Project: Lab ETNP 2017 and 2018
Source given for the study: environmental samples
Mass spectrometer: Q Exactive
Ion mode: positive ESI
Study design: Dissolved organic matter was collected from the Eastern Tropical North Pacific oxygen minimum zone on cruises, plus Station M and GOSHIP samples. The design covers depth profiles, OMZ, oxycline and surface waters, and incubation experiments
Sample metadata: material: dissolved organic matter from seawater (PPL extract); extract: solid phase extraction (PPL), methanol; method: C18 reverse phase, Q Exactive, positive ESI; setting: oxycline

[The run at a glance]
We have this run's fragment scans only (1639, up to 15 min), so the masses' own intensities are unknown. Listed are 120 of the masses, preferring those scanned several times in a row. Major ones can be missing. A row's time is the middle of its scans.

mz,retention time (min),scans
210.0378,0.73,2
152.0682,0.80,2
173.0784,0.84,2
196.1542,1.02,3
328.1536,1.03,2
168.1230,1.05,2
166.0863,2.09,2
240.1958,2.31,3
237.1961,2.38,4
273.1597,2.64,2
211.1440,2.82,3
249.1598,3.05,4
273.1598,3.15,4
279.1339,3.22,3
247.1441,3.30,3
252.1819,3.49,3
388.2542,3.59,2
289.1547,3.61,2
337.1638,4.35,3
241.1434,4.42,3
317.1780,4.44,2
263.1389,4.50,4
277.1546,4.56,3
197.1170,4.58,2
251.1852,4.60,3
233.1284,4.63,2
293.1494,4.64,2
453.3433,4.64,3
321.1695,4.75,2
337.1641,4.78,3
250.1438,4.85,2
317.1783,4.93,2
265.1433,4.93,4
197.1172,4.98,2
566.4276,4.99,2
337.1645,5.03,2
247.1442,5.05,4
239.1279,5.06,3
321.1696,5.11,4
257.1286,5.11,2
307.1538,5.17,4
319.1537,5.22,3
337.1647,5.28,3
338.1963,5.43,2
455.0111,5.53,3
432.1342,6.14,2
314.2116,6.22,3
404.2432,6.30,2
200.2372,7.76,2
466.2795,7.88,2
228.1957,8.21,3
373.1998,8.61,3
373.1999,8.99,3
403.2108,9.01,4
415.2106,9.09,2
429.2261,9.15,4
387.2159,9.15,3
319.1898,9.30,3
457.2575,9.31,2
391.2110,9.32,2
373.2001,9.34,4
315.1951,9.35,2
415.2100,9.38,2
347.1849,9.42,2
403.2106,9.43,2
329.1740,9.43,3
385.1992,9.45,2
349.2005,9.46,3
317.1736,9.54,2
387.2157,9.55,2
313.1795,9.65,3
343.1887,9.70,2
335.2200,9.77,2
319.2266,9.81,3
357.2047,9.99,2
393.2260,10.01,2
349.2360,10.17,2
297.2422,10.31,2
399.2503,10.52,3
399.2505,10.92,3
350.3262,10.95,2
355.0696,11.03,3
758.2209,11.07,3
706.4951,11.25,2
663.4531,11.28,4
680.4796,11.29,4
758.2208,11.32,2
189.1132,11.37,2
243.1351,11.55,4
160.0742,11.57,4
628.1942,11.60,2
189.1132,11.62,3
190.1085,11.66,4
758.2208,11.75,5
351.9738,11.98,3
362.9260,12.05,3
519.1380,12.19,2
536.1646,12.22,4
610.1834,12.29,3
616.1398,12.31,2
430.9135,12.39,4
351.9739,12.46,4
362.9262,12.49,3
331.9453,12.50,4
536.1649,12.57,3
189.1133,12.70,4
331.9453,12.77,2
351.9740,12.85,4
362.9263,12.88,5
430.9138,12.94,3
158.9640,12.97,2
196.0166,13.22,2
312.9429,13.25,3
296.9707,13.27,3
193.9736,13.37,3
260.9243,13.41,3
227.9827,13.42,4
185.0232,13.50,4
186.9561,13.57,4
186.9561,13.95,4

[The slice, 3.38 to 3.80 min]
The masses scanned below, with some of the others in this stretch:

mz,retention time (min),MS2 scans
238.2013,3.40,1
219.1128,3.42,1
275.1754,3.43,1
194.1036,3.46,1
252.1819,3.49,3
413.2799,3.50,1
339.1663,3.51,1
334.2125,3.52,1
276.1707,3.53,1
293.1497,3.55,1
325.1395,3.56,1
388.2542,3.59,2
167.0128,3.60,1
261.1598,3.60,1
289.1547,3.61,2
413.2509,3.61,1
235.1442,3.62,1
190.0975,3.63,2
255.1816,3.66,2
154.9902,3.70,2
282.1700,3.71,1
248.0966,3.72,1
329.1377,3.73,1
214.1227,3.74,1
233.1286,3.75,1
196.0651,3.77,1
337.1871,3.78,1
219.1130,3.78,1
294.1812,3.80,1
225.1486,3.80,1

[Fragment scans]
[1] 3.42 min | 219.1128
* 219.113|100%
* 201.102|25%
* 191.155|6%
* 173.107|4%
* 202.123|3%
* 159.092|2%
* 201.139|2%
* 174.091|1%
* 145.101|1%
Ion C12H15N2O2+, likely [M+H]+ of C12H14N2O2; structure open. Estimated probability 0.82.
Fragment ions: m/z 219.113 C12H15N2O2+ precursor | m/z 201.102 C12H13N2O+ loss of H2O | m/z 174.091 C11H12NO+ loss of CH3NO | m/z 173.107 C11H13N2+ loss of CH2O2 | m/z 159.092 C10H11N2+ loss of C2H4O2 | m/z 145.101 C11H13+ loss of CH2N2O2

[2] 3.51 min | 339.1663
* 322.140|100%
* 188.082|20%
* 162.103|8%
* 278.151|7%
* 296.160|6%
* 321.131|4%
Ion C15H23N4O5+, likely [M+H]+ of C15H22N4O5; structure open. Estimated probability 0.72.
Candidates for C15H22N4O5 [M+H]+, with the chance of each: Cc1cc2nc(NC(N)=O)n(CC(O)C(O)C(O)CO)c2cc1C (in silico) 0.14 | something else 0.86
Fragment ions: m/z 322.140 C15H20N3O5+ loss of NH3 | m/z 296.160 C14H22N3O4+ loss of HNCO | m/z 278.151 C14H20N3O3+ loss of CH3NO2 | m/z 188.082 C10H10N3O+ | m/z 162.103 C9H12N3+

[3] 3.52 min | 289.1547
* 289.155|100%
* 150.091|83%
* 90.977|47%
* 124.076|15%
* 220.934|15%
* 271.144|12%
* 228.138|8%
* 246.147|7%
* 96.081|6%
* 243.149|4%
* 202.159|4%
Ion formula C16H21N2O3+; adduct and structure open. Estimated probability 1.00.
Fragment ions: m/z 289.155 C16H21N2O3+ precursor | m/z 271.144 C16H19N2O2+ loss of H2O | m/z 243.149 C15H19N2O+ loss of CH2O2 | m/z 228.138 C15H18NO+ loss of CH3NO2 | m/z 202.159 C14H20N+ loss of C2HNO3 | m/z 150.091 C9H12NO+ | m/z 124.076 C7H10NO+ | m/z 96.081 C6H10N+

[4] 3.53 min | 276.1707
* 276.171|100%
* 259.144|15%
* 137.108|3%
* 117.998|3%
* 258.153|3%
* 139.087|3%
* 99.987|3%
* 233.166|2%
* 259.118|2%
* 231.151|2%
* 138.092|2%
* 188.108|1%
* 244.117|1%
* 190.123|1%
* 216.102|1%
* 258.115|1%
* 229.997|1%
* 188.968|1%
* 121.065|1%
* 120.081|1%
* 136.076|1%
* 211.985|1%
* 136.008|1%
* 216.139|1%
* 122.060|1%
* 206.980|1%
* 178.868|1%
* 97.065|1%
Tentative composition C15H22N3O2+. Estimated probability 0.84.
Fragment ions: m/z 276.171 C15H22N3O2+ precursor | m/z 259.144 C15H19N2O2+ loss of NH3 | m/z 233.166 C14H21N2O+ loss of HNCO | m/z 216.102 C13H14NO2+ loss of C2H8N2 | m/z 190.123 C12H16NO+ loss of C3H6N2O | m/z 188.108 C12H14NO+ loss of C3H8N2O | m/z 139.087 C7H11N2O+ | m/z 138.092 C8H12NO+ | m/z 137.108 C8H13N2+ | m/z 136.076 C8H10NO+ | m/z 122.060 C7H8NO+ | m/z 121.065 C8H9O+ | m/z 120.081 C8H10N+ | m/z 97.065 C6H9O+

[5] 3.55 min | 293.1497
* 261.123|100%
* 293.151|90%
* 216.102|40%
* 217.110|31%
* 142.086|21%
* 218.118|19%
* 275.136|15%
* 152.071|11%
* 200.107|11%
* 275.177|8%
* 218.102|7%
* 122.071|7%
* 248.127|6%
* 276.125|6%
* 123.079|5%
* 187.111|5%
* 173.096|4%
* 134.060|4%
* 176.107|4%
Ion C15H21N2O4+, likely [M+H]+ of C15H20N2O4; structure open. Estimated probability 0.78.
Fragment ions: m/z 293.151 C15H21N2O4+ precursor | m/z 261.123 C14H17N2O3+ loss of CH4O | m/z 248.127 C14H18NO3+ loss of CH3NO | m/z 218.118 C13H16NO2+ loss of C2H5NO2 | m/z 217.110 C13H15NO2+• | m/z 216.102 C13H14NO2+ loss of C2H7NO2 | m/z 200.107 C13H14NO+ loss of C2H7NO3 | m/z 187.111 C13H15O+ | m/z 176.107 C11H14NO+ | m/z 173.096 C12H13O+ | m/z 152.071 C8H10NO2+ | m/z 142.086 C7H12NO2+ | m/z 134.060 C8H8NO+

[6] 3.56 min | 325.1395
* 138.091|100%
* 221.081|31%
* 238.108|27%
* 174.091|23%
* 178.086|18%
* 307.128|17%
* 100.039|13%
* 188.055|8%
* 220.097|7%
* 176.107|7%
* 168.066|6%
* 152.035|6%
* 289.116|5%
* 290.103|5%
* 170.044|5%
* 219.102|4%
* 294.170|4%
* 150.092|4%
Ion formula C15H21N2O6+; adduct and structure open. Estimated probability 0.96.
Fragment ions: m/z 307.128 C15H19N2O5+ loss of H2O | m/z 290.103 C15H16NO5+ loss of H2O + NH3 | m/z 238.108 C12H16NO4+ loss of C3H5NO2 | m/z 221.081 C12H13O4+ | m/z 220.097 C12H14NO3+ | m/z 219.102 C13H15O3+ | m/z 188.055 C7H10NO5+ | m/z 178.086 C10H12NO2+ | m/z 176.107 C11H14NO+ | m/z 174.091 C11H12NO+ | m/z 170.044 C7H8NO4+ | m/z 168.066 C8H10NO3+ | m/z 152.035 C7H6NO3+ | m/z 150.092 C9H12NO+ | m/z 138.091 C8H12NO+ | m/z 100.039 C4H6NO2+

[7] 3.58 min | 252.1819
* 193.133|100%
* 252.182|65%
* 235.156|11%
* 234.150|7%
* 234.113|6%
Ion C12H22N5O+, likely [M+H]+ of C12H21N5O; structure open. Estimated probability 0.94.
Candidates for C12H21N5O [M+H]+, with the chance of each: Arglecin, CC(C)Cc1ncc(CCCNC(=N)N)[nH]c1=O 0.19 | CC(C)C1C(=O)C(CCCNC(=N)N)=NC=C1N 0.08 | C=C1NC(CCCN=C(N)N)C(=O)N2CCCC12 (in silico) 0.03 | something else 0.70
Fragment ions: m/z 252.182 C12H22N5O+ precursor | m/z 235.156 C12H19N4O+ loss of NH3 | m/z 193.133 C11H17N2O+ loss of CH5N3

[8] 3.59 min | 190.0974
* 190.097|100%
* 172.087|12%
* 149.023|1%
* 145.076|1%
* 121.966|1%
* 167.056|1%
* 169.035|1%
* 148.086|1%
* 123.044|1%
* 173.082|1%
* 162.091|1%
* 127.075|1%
Ion C10H12N3O+, likely [M+H]+ of C10H11N3O; structure open. A better scan would help confirm this. Estimated probability 0.85.
Fragment ions: m/z 190.097 C10H12N3O+ precursor | m/z 172.087 C10H10N3+ loss of H2O | m/z 148.086 C8H10N3+ loss of C2H2O | m/z 145.076 C9H9N2+ loss of CH3NO

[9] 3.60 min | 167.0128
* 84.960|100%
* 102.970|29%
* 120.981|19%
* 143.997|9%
Likely inorganic or metal-containing ion. Estimated probability 0.80.

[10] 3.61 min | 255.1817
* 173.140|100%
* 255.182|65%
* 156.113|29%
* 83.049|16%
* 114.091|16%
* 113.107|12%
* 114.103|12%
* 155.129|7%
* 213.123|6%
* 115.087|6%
Ion C12H23N4O2+, likely [M+H]+ of C12H22N4O2; structure open. Estimated probability 0.92.
Fragment ions: m/z 255.182 C12H23N4O2+ precursor | m/z 173.140 C7H17N4O+ loss of C5H6O | m/z 156.113 C7H14N3O+ loss of C5H9NO | m/z 155.129 C7H15N4+ | m/z 115.087 C5H11N2O+ | m/z 114.103 C5H12N3+ | m/z 114.091 C6H12NO+ | m/z 113.107 C6H13N2+ | m/z 83.049 C5H7O+

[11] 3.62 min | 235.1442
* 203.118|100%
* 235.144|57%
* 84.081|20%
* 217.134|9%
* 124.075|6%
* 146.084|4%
Ion C13H19N2O2+, likely [M+H]+ of C13H18N2O2; structure open. Estimated probability 0.70.
Fragment ions: m/z 235.144 C13H19N2O2+ precursor | m/z 217.134 C13H17N2O+ loss of H2O | m/z 203.118 C12H15N2O+ loss of CH4O | m/z 124.075 C7H10NO+ | m/z 84.081 C5H10N+

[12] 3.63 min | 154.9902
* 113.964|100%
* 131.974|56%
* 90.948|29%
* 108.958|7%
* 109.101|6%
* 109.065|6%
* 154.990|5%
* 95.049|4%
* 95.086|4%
Probably not a sample metabolite as such: iron adduct ion, FeC4H7N2O+. Estimated probability 0.92.

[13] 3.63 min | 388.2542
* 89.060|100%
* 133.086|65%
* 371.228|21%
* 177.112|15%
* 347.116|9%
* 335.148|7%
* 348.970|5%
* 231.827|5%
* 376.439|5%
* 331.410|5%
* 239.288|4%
[M+NH4]+ of C16H34O9, probably Octaethylene glycol, OCCOCCOCCOCCOCCOCCOCCOCCO. Estimated probability 0.88.
Candidates for C16H34O9 [M+NH4]+, with the chance of each: Octaethylene glycol, OCCOCCOCCOCCOCCOCCOCCOCCO 0.88 | something else 0.12
Fragment ions: m/z 371.228 C16H35O9+ loss of NH3 | m/z 177.112 C8H17O4+ (*CCOCCOCCOCCO) | m/z 133.086 C6H13O3+ (*CCOCCOCCO) | m/z 89.060 C4H9O2+ (*CCOCCO)

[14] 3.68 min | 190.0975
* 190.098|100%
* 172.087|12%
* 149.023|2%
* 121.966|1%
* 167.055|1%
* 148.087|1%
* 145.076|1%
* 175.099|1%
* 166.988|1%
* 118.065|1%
Ion C10H12N3O+, likely [M+H]+ of C10H11N3O; structure open. Estimated probability 0.92.
Fragment ions: m/z 190.098 C10H12N3O+ precursor | m/z 172.087 C10H10N3+ loss of H2O | m/z 148.087 C8H10N3+ loss of C2H2O | m/z 145.076 C9H9N2+ loss of CH3NO | m/z 118.065 C8H8N+ loss of C2H4N2O

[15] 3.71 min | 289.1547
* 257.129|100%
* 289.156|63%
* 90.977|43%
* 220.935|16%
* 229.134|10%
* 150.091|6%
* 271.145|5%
Tentatively COC(=O)c1ccc(C)cc1C1=NC(C)(C(C)C)C(=O)N1 (C16H20N2O3, [M+H]+). A better scan would help confirm this. Estimated probability 0.58.
Candidates for C16H20N2O3 [M+H]+, with the chance of each: COC(=O)c1ccc(C)cc1C1=NC(C)(C(C)C)C(=O)N1 0.58 | Imazamethabenz methyl (meta), COC(=O)c1cc(C)ccc1C1=NC(C)(C(C)C)C(=O)N1 0.15 | Rollipyrrole, C=CC1=C(C)C(=O)NC1(C=C1NC(=O)C(CC)=C1C)OC 0.05 | CCC1=C(C)C(=O)NC1=Cc1[nH]c(C)c(C(=O)OC)c1C 0.04 | something else 0.18
Fragment ions: m/z 289.156 C16H21N2O3+ precursor | m/z 271.145 C16H19N2O2+ loss of H2O | m/z 257.129 C15H17N2O2+ loss of CH4O | m/z 229.134 C14H17N2O+ loss of C2H4O2 | m/z 150.091 C9H12NO+

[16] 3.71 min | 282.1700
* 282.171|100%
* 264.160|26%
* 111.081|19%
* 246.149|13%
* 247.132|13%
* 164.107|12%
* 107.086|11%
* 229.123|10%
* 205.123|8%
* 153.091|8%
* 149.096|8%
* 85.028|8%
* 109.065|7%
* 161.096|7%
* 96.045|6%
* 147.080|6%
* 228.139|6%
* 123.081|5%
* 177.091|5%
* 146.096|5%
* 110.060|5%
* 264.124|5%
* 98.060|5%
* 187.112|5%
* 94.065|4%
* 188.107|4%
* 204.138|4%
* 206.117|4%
Ion formula C15H24NO4+; adduct and structure open. Estimated probability 1.00.
Fragment ions: m/z 282.171 C15H24NO4+ precursor | m/z 264.160 C15H22NO3+ loss of H2O | m/z 247.132 C15H19O3+ loss of H2O + NH3 | m/z 246.149 C15H20NO2+ loss of 2 H2O | m/z 229.123 C15H17O2+ loss of 2 H2O + NH3 | m/z 228.139 C15H18NO+ loss of 3 H2O | m/z 206.117 C12H16NO2+ loss of C3H8O2 | m/z 205.123 C13H17O2+ loss of C2H7NO2 | m/z 204.138 C13H18NO+ loss of C2H6O3 | m/z 188.107 C12H14NO+ | m/z 187.112 C13H15O+ | m/z 177.091 C11H13O2+ | m/z 164.107 C10H14NO+ | m/z 161.096 C11H13O+ | m/z 153.091 C9H13O2+ | m/z 149.096 C10H13O+ | m/z 147.080 C10H11O+ | m/z 146.096 C10H12N+ | m/z 123.081 C8H11O+ | m/z 111.081 C7H11O+ | m/z 110.060 C6H8NO+ | m/z 109.065 C7H9O+ | m/z 107.086 C8H11+ | m/z 98.060 C5H8NO+ | m/z 96.045 C5H6NO+ | m/z 94.065 C6H8N+ | m/z 85.028 C4H5O2+

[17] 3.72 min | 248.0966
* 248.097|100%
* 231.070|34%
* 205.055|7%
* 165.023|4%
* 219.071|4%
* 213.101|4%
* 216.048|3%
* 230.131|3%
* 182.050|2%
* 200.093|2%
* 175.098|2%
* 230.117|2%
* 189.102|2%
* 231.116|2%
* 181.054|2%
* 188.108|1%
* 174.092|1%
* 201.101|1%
Tentative composition C11H14N5S+. Estimated probability 0.63.
Fragment ions: m/z 248.097 C11H14N5S+ precursor | m/z 231.070 C11H11N4S+ loss of NH3 | m/z 219.071 C10H11N4S+ loss of CH3N | m/z 213.101 C11H11N5+• | m/z 205.055 C9H9N4S+ loss of C2H5N | m/z 200.093 C10H10N5+ loss of CH4S | m/z 182.050 C6H8N5S+ loss of C5H6 | m/z 181.054 C7H9N4S+ loss of C4H5N | m/z 175.098 C9H11N4+ loss of C2H3NS | m/z 165.023 C6H5N4S+ loss of C5H9N

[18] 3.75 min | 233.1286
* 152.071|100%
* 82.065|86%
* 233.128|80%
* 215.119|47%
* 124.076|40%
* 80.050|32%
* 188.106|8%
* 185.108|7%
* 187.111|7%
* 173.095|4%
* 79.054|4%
Ion formula C13H17N2O2+; adduct and structure open. Estimated probability 0.95.
Fragment ions: m/z 233.128 C13H17N2O2+ precursor | m/z 215.119 C13H15N2O+ loss of H2O | m/z 188.106 C12H14NO+ loss of CH3NO | m/z 185.108 C12H13N2+ loss of CH4O2 | m/z 152.071 C8H10NO2+ loss of C5H7N | m/z 124.076 C7H10NO+ | m/z 82.065 C5H8N+ | m/z 80.050 C5H6N+ | m/z 79.054 C6H7+

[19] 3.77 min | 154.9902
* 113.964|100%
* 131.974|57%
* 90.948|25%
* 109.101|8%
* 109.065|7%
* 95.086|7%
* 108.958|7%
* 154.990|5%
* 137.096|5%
Probably not a sample metabolite as such: iron adduct ion, FeC4H7N2O+. Estimated probability 0.92.

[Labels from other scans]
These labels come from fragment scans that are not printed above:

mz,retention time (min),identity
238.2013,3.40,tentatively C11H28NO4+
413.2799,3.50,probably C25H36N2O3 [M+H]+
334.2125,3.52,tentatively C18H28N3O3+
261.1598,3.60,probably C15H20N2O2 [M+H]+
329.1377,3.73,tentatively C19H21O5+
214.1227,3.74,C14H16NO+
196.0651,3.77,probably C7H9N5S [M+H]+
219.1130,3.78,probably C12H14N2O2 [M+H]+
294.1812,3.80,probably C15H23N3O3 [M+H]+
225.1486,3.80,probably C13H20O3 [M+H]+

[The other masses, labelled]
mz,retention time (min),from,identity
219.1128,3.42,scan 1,probably C12H14N2O2 [M+H]+
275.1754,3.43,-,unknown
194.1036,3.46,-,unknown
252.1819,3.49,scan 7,probably C12H21N5O [M+H]+
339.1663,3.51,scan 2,probably C15H22N4O5 [M+H]+
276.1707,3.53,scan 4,tentatively C15H22N3O2+
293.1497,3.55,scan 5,probably C15H20N2O4 [M+H]+
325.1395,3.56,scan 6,C15H21N2O6+
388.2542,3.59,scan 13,"likely Octaethylene glycol, C16H34O9 [M+NH4]+, usually a lab contaminant"
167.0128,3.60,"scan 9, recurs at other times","probably an inorganic or metal-containing ion (perhaps background, or a peak's tail)"
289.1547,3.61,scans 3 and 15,"tentatively COC(=O)c1ccc(C)cc1C1=NC(C)(C(C)C)C(=O)N1, C16H20N2O3 [M+H]+"
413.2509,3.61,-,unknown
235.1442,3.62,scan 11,probably C13H18N2O2 [M+H]+
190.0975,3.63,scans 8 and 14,probably C10H11N3O [M+H]+
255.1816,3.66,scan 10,probably C12H22N4O2 [M+H]+
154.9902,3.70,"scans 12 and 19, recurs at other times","probably an iron adduct ion (perhaps background, or a peak's tail)"
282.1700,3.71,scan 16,C15H24NO4+
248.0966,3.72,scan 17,tentatively C11H14N5S+
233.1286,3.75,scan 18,C13H17N2O2+
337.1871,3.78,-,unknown